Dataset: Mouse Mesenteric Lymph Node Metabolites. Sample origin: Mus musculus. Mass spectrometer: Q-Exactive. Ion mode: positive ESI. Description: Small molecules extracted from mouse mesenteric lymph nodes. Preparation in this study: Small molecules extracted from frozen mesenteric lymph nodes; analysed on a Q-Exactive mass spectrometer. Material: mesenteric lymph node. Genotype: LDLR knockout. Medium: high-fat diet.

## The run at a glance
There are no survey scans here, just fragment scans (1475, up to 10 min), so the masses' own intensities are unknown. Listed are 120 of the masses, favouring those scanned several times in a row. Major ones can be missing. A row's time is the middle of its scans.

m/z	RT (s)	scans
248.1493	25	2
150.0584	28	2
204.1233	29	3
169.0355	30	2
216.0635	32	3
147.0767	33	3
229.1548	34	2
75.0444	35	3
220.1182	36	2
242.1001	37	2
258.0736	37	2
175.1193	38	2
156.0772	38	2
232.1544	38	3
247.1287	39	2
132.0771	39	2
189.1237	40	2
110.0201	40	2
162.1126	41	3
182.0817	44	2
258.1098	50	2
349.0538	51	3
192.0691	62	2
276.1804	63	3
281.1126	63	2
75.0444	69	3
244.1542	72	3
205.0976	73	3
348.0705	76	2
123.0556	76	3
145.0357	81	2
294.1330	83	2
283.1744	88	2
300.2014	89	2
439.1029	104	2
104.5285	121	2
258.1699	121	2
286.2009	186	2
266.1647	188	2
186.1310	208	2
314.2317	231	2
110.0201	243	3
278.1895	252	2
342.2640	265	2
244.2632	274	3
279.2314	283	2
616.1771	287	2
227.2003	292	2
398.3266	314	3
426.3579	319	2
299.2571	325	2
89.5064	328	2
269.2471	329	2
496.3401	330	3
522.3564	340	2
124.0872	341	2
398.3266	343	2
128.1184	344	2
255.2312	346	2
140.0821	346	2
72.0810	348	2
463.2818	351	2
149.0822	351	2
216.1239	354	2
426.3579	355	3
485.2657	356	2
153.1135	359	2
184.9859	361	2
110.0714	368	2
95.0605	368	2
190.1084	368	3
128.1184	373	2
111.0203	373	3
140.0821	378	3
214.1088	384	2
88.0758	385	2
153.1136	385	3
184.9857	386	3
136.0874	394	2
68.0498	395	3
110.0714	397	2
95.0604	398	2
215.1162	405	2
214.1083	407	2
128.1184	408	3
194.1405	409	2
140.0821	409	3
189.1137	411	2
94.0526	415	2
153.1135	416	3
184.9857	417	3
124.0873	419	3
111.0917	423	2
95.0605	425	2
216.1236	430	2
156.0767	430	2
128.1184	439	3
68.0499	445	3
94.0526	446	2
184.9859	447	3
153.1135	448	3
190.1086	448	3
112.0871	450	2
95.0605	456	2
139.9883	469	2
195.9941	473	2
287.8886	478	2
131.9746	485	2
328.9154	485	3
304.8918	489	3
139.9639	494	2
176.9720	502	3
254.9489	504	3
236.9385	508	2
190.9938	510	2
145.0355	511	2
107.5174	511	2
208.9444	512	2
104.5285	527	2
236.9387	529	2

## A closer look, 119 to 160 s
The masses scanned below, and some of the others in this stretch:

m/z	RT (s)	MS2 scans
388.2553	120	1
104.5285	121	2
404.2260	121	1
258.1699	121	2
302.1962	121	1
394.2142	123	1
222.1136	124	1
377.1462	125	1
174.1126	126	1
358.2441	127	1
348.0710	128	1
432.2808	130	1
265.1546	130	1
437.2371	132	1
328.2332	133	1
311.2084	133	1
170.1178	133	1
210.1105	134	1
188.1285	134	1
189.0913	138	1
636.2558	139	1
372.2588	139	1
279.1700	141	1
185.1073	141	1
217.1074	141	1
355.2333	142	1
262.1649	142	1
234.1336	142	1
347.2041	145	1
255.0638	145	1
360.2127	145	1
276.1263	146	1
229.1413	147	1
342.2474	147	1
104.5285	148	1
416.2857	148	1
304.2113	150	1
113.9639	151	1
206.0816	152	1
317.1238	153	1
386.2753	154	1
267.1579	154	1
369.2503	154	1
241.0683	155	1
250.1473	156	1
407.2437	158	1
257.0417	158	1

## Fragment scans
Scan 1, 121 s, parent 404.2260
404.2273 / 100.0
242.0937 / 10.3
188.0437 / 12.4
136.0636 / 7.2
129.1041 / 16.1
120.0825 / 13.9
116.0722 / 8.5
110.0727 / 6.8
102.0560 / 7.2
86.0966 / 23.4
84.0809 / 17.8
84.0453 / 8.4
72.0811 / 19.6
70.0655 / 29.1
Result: Fragments with one fitting formula: 102.0560 C4H8NO2+, 86.0966 C5H12N+, 84.0809 C5H10N+, 84.0453 C4H6NO+, 72.0811 C4H10N+, 70.0655 C4H8N+. Commonly read as 86.0966 (leucine or isoleucine immonium), 84.0809 (lysine or pipecolate immonium), 84.0453 (glutamate or glutamine fragment), though other structures fit.

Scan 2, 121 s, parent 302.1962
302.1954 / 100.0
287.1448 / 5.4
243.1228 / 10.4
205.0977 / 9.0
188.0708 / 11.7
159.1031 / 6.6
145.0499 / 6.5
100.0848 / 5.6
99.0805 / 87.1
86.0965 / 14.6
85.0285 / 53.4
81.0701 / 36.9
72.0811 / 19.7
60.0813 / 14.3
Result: acylcarnitine; CAR 8:1;O; C15H27NO5; [M+H]+. Only the carbons, unsaturation and extra oxygens of the chain are known.
Peak formulas, by exact mass:
- 60.0813 C3H10N+
- 72.0811 C4H10N+
- 81.0701 C6H9+
- 85.0285 C4H5O2+
- 86.0965 C5H12N+
- 99.0805 C6H11O+
- 145.0499 C6H9O4+ loss of C9H19NO
- 243.1228 C12H19O5+ loss of C3H9N
- 302.1954 C15H28NO5+ precursor

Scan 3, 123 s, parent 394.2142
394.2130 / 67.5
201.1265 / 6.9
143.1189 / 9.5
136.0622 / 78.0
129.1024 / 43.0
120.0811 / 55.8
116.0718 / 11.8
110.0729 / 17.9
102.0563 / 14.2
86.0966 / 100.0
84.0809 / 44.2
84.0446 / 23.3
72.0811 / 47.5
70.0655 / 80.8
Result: Fragments with one fitting formula: 143.1189 C7H15N2O+, 120.0811 C8H10N+, 116.0718 C5H10NO2+, 86.0966 C5H12N+, 84.0809 C5H10N+, 84.0446 C4H6NO+, 72.0811 C4H10N+, 70.0655 C4H8N+. Commonly read as 120.0811 (phenylalanine immonium), 86.0966 (leucine or isoleucine immonium), 84.0809 (lysine or pipecolate immonium), though other structures fit.

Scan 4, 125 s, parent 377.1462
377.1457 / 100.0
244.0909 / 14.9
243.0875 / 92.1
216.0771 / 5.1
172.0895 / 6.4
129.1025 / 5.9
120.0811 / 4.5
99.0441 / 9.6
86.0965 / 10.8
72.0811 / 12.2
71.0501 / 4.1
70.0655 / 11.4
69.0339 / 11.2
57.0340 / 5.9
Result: Level 3: C17H20N4O6 | [M+H]+ | Riboflavin or isomer | Cc1cc2nc3c(=O)[nH]c(=O)nc-3n(CC(O)C(O)C(O)CO)c2cc1C.
Peak formulas, by exact mass:
- 57.0340 C3H5O+
- 69.0339 C4H5O+
- 71.0501 C4H7O+
- 99.0441 C5H7O2+
- 216.0771 C11H10N3O2+ loss of C6H11NO4
- 377.1457 C17H21N4O6+ precursor

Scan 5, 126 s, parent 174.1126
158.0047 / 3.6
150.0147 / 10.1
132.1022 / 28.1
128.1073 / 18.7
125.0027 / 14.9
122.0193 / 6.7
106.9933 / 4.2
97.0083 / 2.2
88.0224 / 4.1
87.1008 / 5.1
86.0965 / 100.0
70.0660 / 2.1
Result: C8H16NO3+; most likely C8H15NO3 as [M+H]+. No structure assigned. Likely class: Carboxylic acids and derivatives.
Peak formulas, by exact mass:
- 86.0965 C5H12N+ loss of C3H4O3
- 128.1073 C7H14NO+ loss of CH2O2
- 132.1022 C6H14NO2+ loss of C2H2O
Ranked candidates for C8H15NO3 [M+H]+:
- N-acetyl-l-leucine, CC(=O)NC(CC(C)C)C(=O)O, p=19%
- N-Acetyl-allo-isoleucine, CCC(C)C(NC(C)=O)C(=O)O, p=12%
- N-acetyl-d-norleucine, CCCCC(NC(C)=O)C(=O)O, p=10%
- none of these, p=59%

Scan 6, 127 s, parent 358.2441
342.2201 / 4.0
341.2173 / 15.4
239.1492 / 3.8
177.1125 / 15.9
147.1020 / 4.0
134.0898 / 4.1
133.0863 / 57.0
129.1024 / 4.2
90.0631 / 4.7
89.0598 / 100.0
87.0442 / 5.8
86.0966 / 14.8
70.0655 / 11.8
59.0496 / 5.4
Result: C15H36NO8+; most likely C15H32O8 as [M+NH4]+. No structure assigned. Likely class: Organooxygen compounds.
Peak formulas, by exact mass:
- 59.0496 C3H7O+
- 87.0442 C4H7O2+
- 89.0598 C4H9O2+
- 133.0863 C6H13O3+
- 177.1125 C8H17O4+
- 341.2173 C15H33O8+ loss of NH3

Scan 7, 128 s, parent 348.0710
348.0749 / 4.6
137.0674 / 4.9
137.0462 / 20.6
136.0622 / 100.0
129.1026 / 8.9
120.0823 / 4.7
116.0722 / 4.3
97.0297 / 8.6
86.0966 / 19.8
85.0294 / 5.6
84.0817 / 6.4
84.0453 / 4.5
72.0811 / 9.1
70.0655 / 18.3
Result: Likely adenosine 5'-monophosphate, Nc1ncnc2c1ncn2C1OC(COP(=O)(O)O)C(O)C1O (C10H14N5O7P, [M+H]+). Likely class: Purine nucleotides.
Peak formulas, by exact mass:
- 70.0655 C4H8N+
- 72.0811 C4H10N+
- 84.0453 C4H6NO+
- 84.0817 C5H10N+
- 85.0294 C4H5O2+
- 86.0966 C5H12N+
- 97.0297 C5H5O2+
- 129.1026 C6H13N2O+
- 136.0622 C5H6N5+ protonated adenine
- 137.0462 C5H5N4O+
- 348.0749 C10H15N5O7P+ precursor
Ranked candidates for C10H14N5O7P [M+H]+:
- adenosine 5'-monophosphate, Nc1ncnc2c1ncn2C1OC(COP(=O)(O)O)C(O)C1O, p=77%
- 2'-Adenylic acid, Nc1ncnc2c1ncn2C1OC(CO)C(O)C1OP(=O)(O)O, p=3%
- none of these, p=20%

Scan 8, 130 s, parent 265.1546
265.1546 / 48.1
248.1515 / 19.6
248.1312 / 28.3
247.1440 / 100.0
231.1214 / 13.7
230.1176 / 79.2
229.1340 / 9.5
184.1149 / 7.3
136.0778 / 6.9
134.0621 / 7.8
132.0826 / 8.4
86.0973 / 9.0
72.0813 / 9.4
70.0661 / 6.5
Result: C14H21N2O3+; most likely C14H20N2O3 as [M+H]+. No structure assigned.
Peak formulas, by exact mass:
- 70.0661 C4H8N+ loss of C10H13NO3
- 72.0813 C4H10N+ loss of C10H11NO3
- 86.0973 C5H12N+ loss of C9H9NO3
- 229.1340 C14H17N2O+ loss of 2 H2O
- 230.1176 C14H16NO2+ loss of H2O + NH3
- 247.1440 C14H19N2O2+ loss of H2O
- 248.1515 C14H20N2O2+•
- 265.1546 C14H21N2O3+ precursor
Ranked candidates for C14H20N2O3 [M+H]+:
- 6-amino-2-(phenacylamino)hexanoic acid, NCCCCC(NCC(=O)c1ccccc1)C(=O)O, p=8%
- NC(CCCCNCC(=O)c1ccccc1)C(=O)O (in silico), p=7%
- none of these, p=85%

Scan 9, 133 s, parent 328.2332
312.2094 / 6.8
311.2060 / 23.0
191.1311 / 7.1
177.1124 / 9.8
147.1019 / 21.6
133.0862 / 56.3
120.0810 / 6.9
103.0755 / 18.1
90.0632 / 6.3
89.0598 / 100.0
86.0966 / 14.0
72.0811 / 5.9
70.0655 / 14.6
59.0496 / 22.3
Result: C14H34NO7+; most likely C14H30O7 as [M+NH4]+. No structure assigned.
Peak formulas, by exact mass:
- 59.0496 C3H7O+
- 89.0598 C4H9O2+
- 103.0755 C5H11O2+
- 133.0862 C6H13O3+
- 147.1019 C7H15O3+
- 177.1124 C8H17O4+
- 311.2060 C14H31O7+ loss of NH3
Ranked candidates for C14H30O7 [M+NH4]+:
- OCCCOCCOCCOCCOCCOCCCO, p=10%
- OCCCOCCCOCCOCCOCCOCCO (in silico), p=5%
- CC(O)COC(C)COCCOCCOCCOCCO (in silico), p=4%
- none of these, p=81%

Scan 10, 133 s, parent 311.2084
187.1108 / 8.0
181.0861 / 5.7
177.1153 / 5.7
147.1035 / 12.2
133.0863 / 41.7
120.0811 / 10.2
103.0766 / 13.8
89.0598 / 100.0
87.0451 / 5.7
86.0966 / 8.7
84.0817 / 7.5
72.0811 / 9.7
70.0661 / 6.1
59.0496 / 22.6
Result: Elutes with scan 9, and the two masses fit one molecule, C14H30O7, as [M+NH4]+ there and [M+H]+ here. Going by this scan only: Fragments with one fitting formula: 120.0811 C8H10N+, 103.0766 C5H11O2+, 89.0598 C4H9O2+, 87.0451 C4H7O2+, 86.0966 C5H12N+, 84.0817 C5H10N+, 72.0811 C4H10N+, 70.0661 C4H8N+, 59.0496 C3H7O+. Commonly read as 89.0598 (polyethylene glycol unit), though other structures fit. Formula candidates: C15H27N4O3+, score 0.29.

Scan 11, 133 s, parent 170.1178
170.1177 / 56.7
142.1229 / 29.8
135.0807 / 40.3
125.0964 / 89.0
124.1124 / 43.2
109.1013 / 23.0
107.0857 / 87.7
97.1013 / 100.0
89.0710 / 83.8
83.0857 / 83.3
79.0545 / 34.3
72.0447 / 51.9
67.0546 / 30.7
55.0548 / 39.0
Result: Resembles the [M+H-H2O]+ spectrum of Azelaic acid (O=C(O)CCCCCCCC(=O)O, m/z 171.1016); the precursor differs by +HN -O. 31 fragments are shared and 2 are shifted. That gives C9H16NO2+. Most simply O replaced by NH (such as acid to amide), position undetermined. Treat the relationship as a lead only.
Peak formulas, by exact mass:
- 55.0548 C4H7+ loss of C5H9NO2
- 67.0546 C5H7+ loss of C4H9NO2
- 72.0447 C3H6NO+ loss of C6H10O
- 79.0545 C6H7+ loss of C3H9NO2
- 83.0857 C6H11+ loss of C3H5NO2
- 97.1013 C7H13+ loss of C2H3NO2
- 107.0857 C8H11+ loss of CH5NO2
- 124.1124 C8H14N+ loss of CH2O2
- 125.0964 C8H13O+ loss of CH3NO
- 135.0807 C9H11O+ loss of H2O + NH3
- 170.1177 C9H16NO2+ precursor

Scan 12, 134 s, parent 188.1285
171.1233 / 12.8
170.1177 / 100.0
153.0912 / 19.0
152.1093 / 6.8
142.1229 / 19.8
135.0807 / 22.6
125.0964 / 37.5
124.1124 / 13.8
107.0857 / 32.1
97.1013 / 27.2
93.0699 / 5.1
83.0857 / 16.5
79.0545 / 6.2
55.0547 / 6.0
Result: Tentatively 9-amino-9-oxononanoic acid, NC(=O)CCCCCCCC(=O)O (C9H17NO3, [M+H]+).
Peak formulas, by exact mass:
- 55.0547 C4H7+ loss of C5H11NO3
- 79.0545 C6H7+
- 83.0857 C6H11+ loss of C3H7NO3
- 93.0699 C7H9+
- 97.1013 C7H13+ loss of C2H5NO3
- 107.0857 C8H11+
- 124.1124 C8H14N+ loss of CH2O2 + H2O
- 125.0964 C8H13O+ loss of CH5NO2
- 135.0807 C9H11O+ loss of 2 H2O + NH3
- 142.1229 C8H16NO+ loss of CH2O2
- 153.0912 C9H13O2+ loss of H2O + NH3
- 170.1177 C9H16NO2+ loss of H2O
Ranked candidates for C9H17NO3 [M+H]+:
- 9-amino-9-oxononanoic acid, NC(=O)CCCCCCCC(=O)O, p=52%
- 8-amino-7-oxononanoic acid, CC(N)C(=O)CCCCCC(=O)O, p=7%
- 8-amino-2-methyl-8-oxooctanoic acid, CC(CCCCCC(N)=O)C(=O)O, p=5%
- none of these, p=36%

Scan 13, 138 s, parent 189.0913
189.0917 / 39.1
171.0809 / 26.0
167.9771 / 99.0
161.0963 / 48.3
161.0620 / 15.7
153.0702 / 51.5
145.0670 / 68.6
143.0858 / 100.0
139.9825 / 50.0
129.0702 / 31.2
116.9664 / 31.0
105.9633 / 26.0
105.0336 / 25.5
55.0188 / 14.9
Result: Best ion formula, uncertain: C12H13O2+.

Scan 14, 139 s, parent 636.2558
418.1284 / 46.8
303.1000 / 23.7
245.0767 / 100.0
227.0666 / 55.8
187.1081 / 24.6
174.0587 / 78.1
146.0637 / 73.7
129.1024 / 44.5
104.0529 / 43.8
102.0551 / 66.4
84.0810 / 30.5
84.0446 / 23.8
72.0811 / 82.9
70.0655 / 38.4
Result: Fragments with one fitting formula: 102.0551 C4H8NO2+, 84.0810 C5H10N+, 84.0446 C4H6NO+, 72.0811 C4H10N+, 70.0655 C4H8N+. Commonly read as 84.0810 (lysine or pipecolate immonium), 84.0446 (glutamate or glutamine fragment), 70.0655 (proline immonium), though other structures fit.

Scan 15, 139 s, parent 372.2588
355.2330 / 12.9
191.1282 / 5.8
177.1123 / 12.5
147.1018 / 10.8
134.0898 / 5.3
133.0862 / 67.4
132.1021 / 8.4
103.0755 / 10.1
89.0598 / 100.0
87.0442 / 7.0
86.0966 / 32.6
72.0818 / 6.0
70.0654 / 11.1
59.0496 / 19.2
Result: The ion is C16H38NO8+. Likely class: Organooxygen compounds.
Peak formulas, by exact mass:
- 59.0496 C3H7O+
- 87.0442 C4H7O2+
- 89.0598 C4H9O2+
- 103.0755 C5H11O2+
- 133.0862 C6H13O3+
- 147.1018 C7H15O3+
- 177.1123 C8H17O4+
- 191.1282 C9H19O4+
- 355.2330 C16H35O8+ loss of NH3

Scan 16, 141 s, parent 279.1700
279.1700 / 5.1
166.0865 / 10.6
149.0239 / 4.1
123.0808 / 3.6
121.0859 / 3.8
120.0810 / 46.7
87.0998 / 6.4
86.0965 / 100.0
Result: Putatively H-Leu-Phe-OH (C15H22N2O3, [M+H]+): CC(C)CC(N)C(=O)NC(Cc1ccccc1)C(=O)O A positional isomer or stereoisomer could give the same spectrum.
Peak formulas, by exact mass:
- 86.0965 C5H12N+ loss of C10H11NO3
- 120.0810 C8H10N+ loss of C7H13NO3
- 149.0239 C8H5O3+ loss of C7H18N2
- 166.0865 C9H12NO2+ loss of C6H11NO
- 279.1700 C15H23N2O3+ precursor

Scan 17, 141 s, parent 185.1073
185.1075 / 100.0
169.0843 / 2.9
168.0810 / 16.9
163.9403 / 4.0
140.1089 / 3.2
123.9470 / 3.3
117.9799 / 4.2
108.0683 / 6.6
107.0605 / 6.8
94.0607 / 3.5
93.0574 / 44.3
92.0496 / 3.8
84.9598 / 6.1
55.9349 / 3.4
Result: Best ion formula, uncertain: C12H13N2+. The call may need more than this one scan.
Peak formulas, by exact mass:
- 92.0496 C6H6N+ loss of C6H7N
- 93.0574 C6H7N+•
- 107.0605 C6H7N2+ loss of C6H6
- 108.0683 C6H8N2+•
- 168.0810 C12H10N+ loss of NH3
- 185.1075 C12H13N2+ precursor

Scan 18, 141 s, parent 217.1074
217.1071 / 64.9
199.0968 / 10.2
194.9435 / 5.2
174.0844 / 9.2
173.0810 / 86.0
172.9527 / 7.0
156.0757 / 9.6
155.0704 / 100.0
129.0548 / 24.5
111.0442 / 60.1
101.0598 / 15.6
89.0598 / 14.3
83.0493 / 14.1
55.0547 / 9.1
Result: The ion is C10H17O5+.
Peak formulas, by exact mass:
- 55.0547 C4H7+ loss of C6H10O5
- 83.0493 C5H7O+ loss of C5H10O4
- 89.0598 C4H9O2+ loss of C6H8O3
- 101.0598 C5H9O2+ loss of C5H8O3
- 111.0442 C6H7O2+ loss of C4H10O3
- 129.0548 C6H9O3+ loss of C4H8O2
- 155.0704 C8H11O3+ loss of C2H6O2
- 173.0810 C8H13O4+ loss of C2H4O
- 199.0968 C10H15O4+ loss of H2O
- 217.1071 C10H17O5+ precursor

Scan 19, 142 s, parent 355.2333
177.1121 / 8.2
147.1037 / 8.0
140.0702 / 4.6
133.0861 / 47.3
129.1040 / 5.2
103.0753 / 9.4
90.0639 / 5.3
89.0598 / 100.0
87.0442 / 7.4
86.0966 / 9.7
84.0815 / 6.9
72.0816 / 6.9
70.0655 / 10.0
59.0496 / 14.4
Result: C16H35O8+; most likely C16H34O8 as [M+H]+. No structure assigned.
Peak formulas, by exact mass:
- 59.0496 C3H7O+
- 87.0442 C4H7O2+
- 89.0598 C4H9O2+
- 103.0753 C5H11O2+
- 133.0861 C6H13O3+
- 177.1121 C8H17O4+ loss of C8H18O4
Ranked candidates for C16H34O8 [M+H]+:
- COCCOCCOCCOCCOCCOCCOCCOC, p=23%
- COCCOCCOCCOCCOCCOCCOCCCO, p=5%
- none of these, p=72%

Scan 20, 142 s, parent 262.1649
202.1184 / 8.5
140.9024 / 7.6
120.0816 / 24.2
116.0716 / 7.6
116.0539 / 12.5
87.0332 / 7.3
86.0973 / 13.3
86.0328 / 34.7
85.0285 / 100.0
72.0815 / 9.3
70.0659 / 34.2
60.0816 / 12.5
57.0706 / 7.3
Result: [M+H]+ of CAR 5:0;O, C12H23NO5 (rule-based lipid annotation). The places of the oxygens and of any double bond are not determined.
Peak formulas, by exact mass:
- 57.0706 C4H9+
- 60.0816 C3H10N+
- 70.0659 C4H8N+ loss of C8H16O5
- 72.0815 C4H10N+ loss of C8H14O5
- 85.0285 C4H5O2+ loss of C8H19NO3
- 86.0973 C5H12N+ loss of C7H12O5
- 116.0716 C5H10NO2+ loss of C7H14O3
- 120.0816 C8H10N+

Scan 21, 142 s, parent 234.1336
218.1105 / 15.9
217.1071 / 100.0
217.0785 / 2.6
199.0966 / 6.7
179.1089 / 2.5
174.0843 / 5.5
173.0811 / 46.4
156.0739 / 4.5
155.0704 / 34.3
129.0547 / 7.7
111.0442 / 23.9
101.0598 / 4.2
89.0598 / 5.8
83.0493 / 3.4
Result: The ion is C10H20NO5+.
Peak formulas, by exact mass:
- 89.0598 C4H9O2+ loss of C6H11NO3
- 101.0598 C5H9O2+ loss of C5H11NO3
- 111.0442 C6H7O2+
- 129.0547 C6H9O3+ loss of C4H11NO2
- 155.0704 C8H11O3+
- 173.0811 C8H13O4+ loss of C2H7NO
- 199.0966 C10H15O4+ loss of H2O + NH3
- 217.1071 C10H17O5+ loss of NH3

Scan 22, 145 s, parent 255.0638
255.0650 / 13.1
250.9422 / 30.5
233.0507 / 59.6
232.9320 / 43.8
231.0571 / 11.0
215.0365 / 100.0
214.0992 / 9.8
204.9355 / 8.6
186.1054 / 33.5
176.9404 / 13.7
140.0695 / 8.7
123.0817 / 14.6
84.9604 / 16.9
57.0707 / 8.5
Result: Fragments with one fitting formula: 57.0707 C4H9+.

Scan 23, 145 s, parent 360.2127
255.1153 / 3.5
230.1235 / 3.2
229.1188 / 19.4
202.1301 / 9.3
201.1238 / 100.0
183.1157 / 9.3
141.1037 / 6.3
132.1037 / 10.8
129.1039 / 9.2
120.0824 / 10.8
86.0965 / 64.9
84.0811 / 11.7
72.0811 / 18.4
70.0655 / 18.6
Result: C16H30N3O6+; most likely C16H29N3O6 as [M+H]+. No structure assigned.
Peak formulas, by exact mass:
- 70.0655 C4H8N+
- 72.0811 C4H10N+
- 84.0811 C5H10N+
- 86.0965 C5H12N+
- 183.1157 C14H15+
- 201.1238 C9H17N2O3+ loss of C7H13NO3
- 229.1188 C10H17N2O4+ loss of C6H13NO2
Ranked candidates for C16H29N3O6 [M+H]+:
- Ile-Asp-Ile, CCC(C)C(N)C(=O)NC(CC(=O)O)C(=O)NC(C(=O)O)C(C)CC, p=11%
- Leu-Asp-Leu, CC(C)CC(N)C(=O)NC(CC(=O)O)C(=O)NC(CC(C)C)C(=O)O, p=8%
- Leu-Asp-Ile, CCC(C)C(NC(=O)C(CC(=O)O)NC(=O)C(N)CC(C)C)C(=O)O, p=7%
- Ile-Asp-Leu, CCC(C)C(N)C(=O)NC(CC(=O)O)C(=O)NC(CC(C)C)C(=O)O, p=6%
- none of these, p=68%

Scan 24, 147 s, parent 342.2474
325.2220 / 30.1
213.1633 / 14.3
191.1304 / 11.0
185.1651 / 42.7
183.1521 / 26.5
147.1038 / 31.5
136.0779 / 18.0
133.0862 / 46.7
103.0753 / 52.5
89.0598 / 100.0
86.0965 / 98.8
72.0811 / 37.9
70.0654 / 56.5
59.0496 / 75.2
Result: Precursor loses NH3 to 325.2220. Fragments with one fitting formula: 89.0598 C4H9O2+, 86.0965 C5H12N+, 72.0811 C4H10N+, 70.0654 C4H8N+, 59.0496 C3H7O+. Commonly read as 89.0598 (polyethylene glycol unit), 86.0965 (leucine or isoleucine immonium), 70.0654 (proline immonium), though other structures fit.

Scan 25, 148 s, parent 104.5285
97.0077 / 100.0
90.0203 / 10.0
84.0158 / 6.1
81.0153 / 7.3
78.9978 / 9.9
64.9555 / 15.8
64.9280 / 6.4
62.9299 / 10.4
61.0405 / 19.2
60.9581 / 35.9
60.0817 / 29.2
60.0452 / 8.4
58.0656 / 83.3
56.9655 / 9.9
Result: Not annotated.

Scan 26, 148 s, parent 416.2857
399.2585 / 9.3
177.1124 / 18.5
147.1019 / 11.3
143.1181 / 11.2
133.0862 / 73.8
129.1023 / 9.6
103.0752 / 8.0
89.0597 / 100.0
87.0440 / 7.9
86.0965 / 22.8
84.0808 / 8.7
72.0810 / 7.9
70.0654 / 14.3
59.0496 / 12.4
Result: The ion is C18H42NO9+.
Peak formulas, by exact mass:
- 59.0496 C3H7O+
- 87.0440 C4H7O2+
- 89.0597 C4H9O2+
- 103.0752 C5H11O2+
- 133.0862 C6H13O3+
- 147.1019 C7H15O3+
- 177.1124 C8H17O4+
- 399.2585 C18H39O9+ loss of NH3

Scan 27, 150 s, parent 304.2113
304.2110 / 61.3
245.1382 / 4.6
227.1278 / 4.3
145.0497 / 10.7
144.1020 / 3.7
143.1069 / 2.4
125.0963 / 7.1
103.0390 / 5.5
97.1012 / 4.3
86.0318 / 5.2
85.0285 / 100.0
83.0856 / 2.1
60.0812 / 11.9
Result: Fragments are those of a acylcarnitine. Mass fits CAR 8:0;O, C15H29NO5, as [M+H]+.
Peak formulas, by exact mass:
- 60.0812 C3H10N+
- 85.0285 C4H5O2+
- 97.1012 C7H13+
- 103.0390 C4H7O3+
- 125.0963 C8H13O+ loss of C7H17NO4
- 145.0497 C6H9O4+ loss of C9H21NO
- 227.1278 C12H19O4+
- 245.1382 C12H21O5+ loss of C3H9N
- 304.2110 C15H30NO5+ precursor

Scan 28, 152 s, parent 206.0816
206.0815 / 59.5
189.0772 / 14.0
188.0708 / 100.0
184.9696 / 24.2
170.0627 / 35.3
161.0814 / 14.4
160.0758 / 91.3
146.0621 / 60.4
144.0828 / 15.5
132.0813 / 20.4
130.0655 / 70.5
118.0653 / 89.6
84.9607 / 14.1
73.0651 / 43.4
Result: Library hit: Indolelactic acid; C11H11NO3; [M+H]+; O=C(O)C(O)Cc1c[nH]c2ccccc12.
Peak formulas, by exact mass:
- 118.0653 C8H8N+ (piece *c1c[nH]c2ccccc12)
- 130.0655 C9H8N+ indolylmethyl (quinolinium)
- 132.0813 C9H10N+ (piece *Cc1c[nH]c2ccccc12)
- 160.0758 C10H10NO+ loss of CH2O2
- 188.0708 C11H10NO2+ loss of H2O
- 189.0772 C11H11NO2+•
- 206.0815 C11H12NO3+ precursor

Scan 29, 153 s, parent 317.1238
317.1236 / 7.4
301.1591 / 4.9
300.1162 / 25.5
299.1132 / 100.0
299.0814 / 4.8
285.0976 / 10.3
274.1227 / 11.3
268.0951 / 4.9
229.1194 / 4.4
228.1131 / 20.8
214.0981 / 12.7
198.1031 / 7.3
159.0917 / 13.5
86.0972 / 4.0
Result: C15H17N4O4+; most likely C15H16N4O4 as [M+H]+. No structure assigned.
Peak formulas, by exact mass:
- 159.0917 C10H11N2+ loss of C5H6N2O4
- 198.1031 C12H12N3+ loss of C3H5NO4
- 214.0981 C12H12N3O+ loss of C3H5NO3
- 228.1131 C13H14N3O+ loss of C2H3NO3
- 285.0976 C14H13N4O3+ loss of CH4O
- 299.1132 C15H15N4O3+ loss of H2O
- 317.1236 C15H17N4O4+ precursor

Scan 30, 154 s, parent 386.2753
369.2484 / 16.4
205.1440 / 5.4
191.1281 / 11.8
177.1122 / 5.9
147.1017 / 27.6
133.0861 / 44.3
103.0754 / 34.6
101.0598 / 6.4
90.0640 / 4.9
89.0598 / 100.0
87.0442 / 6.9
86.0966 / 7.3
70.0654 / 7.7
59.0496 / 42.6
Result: C17H40NO8+; most likely C17H36O8 as [M+NH4]+. No structure assigned.
Peak formulas, by exact mass:
- 59.0496 C3H7O+
- 87.0442 C4H7O2+
- 89.0598 C4H9O2+
- 101.0598 C5H9O2+
- 103.0754 C5H11O2+
- 133.0861 C6H13O3+
- 147.1017 C7H15O3+
- 177.1122 C8H17O4+
- 191.1281 C9H19O4+
- 205.1440 C10H21O4+
- 369.2484 C17H37O8+ loss of NH3

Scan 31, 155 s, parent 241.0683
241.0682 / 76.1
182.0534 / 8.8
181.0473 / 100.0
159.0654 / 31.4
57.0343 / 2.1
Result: Best structure, with high confidence: triacetin, CC(=O)OCC(COC(C)=O)OC(C)=O (C9H14O6, [M+Na]+).
Peak formulas, by exact mass:
- 159.0654 C7H11O4+ loss of C2H3NaO2
- 181.0473 C7H10NaO4+ loss of C2H4O2
- 241.0682 C9H14NaO6+ precursor
Ranked candidates for C9H14O6 [M+Na]+:
- triacetin, CC(=O)OCC(COC(C)=O)OC(C)=O, p=90%
- none of these, p=10%

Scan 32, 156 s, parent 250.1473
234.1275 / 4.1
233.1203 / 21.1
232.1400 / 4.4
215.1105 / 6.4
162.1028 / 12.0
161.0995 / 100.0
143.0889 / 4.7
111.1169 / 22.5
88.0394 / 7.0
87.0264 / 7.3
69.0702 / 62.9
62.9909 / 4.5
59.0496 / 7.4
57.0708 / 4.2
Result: The ion is C11H24NO3S+.
Peak formulas, by exact mass:
- 57.0708 C4H9+ loss of C7H15NO3S
- 59.0496 C3H7O+ loss of C8H17NO2S
- 62.9909 CH3OS+ loss of C10H21NO2
- 69.0702 C5H9+ loss of C6H15NO3S
- 87.0264 C4H7S+ loss of C7H17NO3
- 88.0394 C3H6NO2+ loss of C8H18OS
- 111.1169 C8H15+ loss of C3H9NO3S
- 143.0889 C8H15S+ loss of C3H9NO3
- 161.0995 C8H17OS+ loss of C3H7NO2
- 215.1105 C11H19O2S+ loss of H2O + NH3
- 233.1203 C11H21O3S+ loss of NH3

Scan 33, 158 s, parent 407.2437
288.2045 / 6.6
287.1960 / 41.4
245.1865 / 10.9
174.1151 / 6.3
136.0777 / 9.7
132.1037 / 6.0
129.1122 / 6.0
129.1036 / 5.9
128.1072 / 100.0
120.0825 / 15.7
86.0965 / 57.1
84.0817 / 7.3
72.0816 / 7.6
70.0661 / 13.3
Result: Fragments with one fitting formula: 86.0965 C5H12N+, 84.0817 C5H10N+, 72.0816 C4H10N+, 70.0661 C4H8N+. Commonly read as 86.0965 (leucine or isoleucine immonium), though other structures fit.

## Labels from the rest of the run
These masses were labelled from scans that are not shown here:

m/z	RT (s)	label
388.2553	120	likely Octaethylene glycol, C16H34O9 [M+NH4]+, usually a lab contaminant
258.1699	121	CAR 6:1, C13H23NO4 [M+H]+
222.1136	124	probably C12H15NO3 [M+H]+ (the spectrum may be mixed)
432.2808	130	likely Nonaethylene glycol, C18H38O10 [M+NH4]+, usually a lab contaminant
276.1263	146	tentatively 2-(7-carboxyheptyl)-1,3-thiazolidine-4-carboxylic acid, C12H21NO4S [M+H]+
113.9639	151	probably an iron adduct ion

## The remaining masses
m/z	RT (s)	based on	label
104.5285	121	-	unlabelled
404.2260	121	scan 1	unlabelled
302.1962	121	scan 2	CAR 8:1;O, C15H27NO5 [M+H]+
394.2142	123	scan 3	unlabelled
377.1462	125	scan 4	tentatively Riboflavin or an isomer, C17H20N4O6 [M+H]+
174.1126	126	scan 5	probably C8H15NO3 [M+H]+
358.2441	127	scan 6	probably C15H32O8 [M+NH4]+
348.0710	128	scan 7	likely adenosine 5'-monophosphate, C10H14N5O7P [M+H]+
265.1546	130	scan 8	probably C14H20N2O3 [M+H]+
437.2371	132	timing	probably [M+Na]+ of the molecule that gives 432.2808 (likely Nonaethylene glycol), usually a lab contaminant
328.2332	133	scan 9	probably C14H30O7 [M+NH4]+
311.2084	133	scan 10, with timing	probably [M+H]+ of the molecule that gives 328.2332 (C14H30O7)
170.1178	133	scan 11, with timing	probably [M+H-H2O]+ of the molecule that gives 188.1285 (tentatively 9-amino-9-oxononanoic acid)
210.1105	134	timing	probably [M+Na]+ of the molecule that gives 188.1285 (tentatively 9-amino-9-oxononanoic acid)
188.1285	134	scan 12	tentatively 9-amino-9-oxononanoic acid, C9H17NO3 [M+H]+
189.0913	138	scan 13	tentatively C12H13O2+
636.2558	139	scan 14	unlabelled
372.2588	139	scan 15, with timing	probably [M+NH4]+ of the molecule that gives 355.2333 (C16H34O8)
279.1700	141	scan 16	putatively H-Leu-Phe-OH or an isomer, C15H22N2O3 [M+H]+
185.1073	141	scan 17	tentatively C12H13N2+
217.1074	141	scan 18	C10H17O5+
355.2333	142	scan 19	probably C16H34O8 [M+H]+
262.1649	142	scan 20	CAR 5:0;O, C12H23NO5 [M+H]+
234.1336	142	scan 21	C10H20NO5+
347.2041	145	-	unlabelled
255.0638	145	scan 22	unlabelled
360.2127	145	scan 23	probably C16H29N3O6 [M+H]+
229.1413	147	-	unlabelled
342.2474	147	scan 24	unlabelled
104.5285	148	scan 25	unlabelled
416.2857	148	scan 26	C18H42NO9+
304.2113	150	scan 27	CAR 8:0;O, C15H29NO5 [M+H]+
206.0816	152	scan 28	putatively Indolelactic acid, C11H11NO3 [M+H]+
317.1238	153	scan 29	probably C15H16N4O4 [M+H]+
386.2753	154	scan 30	probably C17H36O8 [M+NH4]+
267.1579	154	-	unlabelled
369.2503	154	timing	probably [M+H]+ of the molecule that gives 386.2753 (C17H36O8)
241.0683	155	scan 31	triacetin, C9H14O6 [M+Na]+
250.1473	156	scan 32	C11H24NO3S+
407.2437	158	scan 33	unlabelled
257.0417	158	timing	probably [M+K]+ of the molecule that gives 241.0683 (triacetin)

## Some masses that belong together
- At 130 s, 2 masses probably come from one molecule, likely Nonaethylene glycol (C18H38O10), usually a lab contaminant: 432.2808 [M+NH4]+ and 437.2371 [M+Na]+.
- At 133 s, 2 masses probably come from one molecule, C14H30O7: 328.2332 [M+NH4]+ and 311.2084 [M+H]+.
- At 134 s, 3 masses probably come from one molecule, tentatively 9-amino-9-oxononanoic acid (C9H17NO3): 188.1285 [M+H]+, 210.1105 [M+Na]+ and 170.1178 [M+H-H2O]+.
- At 142 s, 2 masses probably come from one molecule, C16H34O8: 355.2333 [M+H]+ and 372.2588 [M+NH4]+.
- At 154 s, 2 masses probably come from one molecule, C17H36O8: 386.2753 [M+NH4]+ and 369.2503 [M+H]+.
- At 155 s, 2 masses probably come from one molecule, triacetin (C9H14O6): 241.0683 [M+Na]+ and 257.0417 [M+K]+.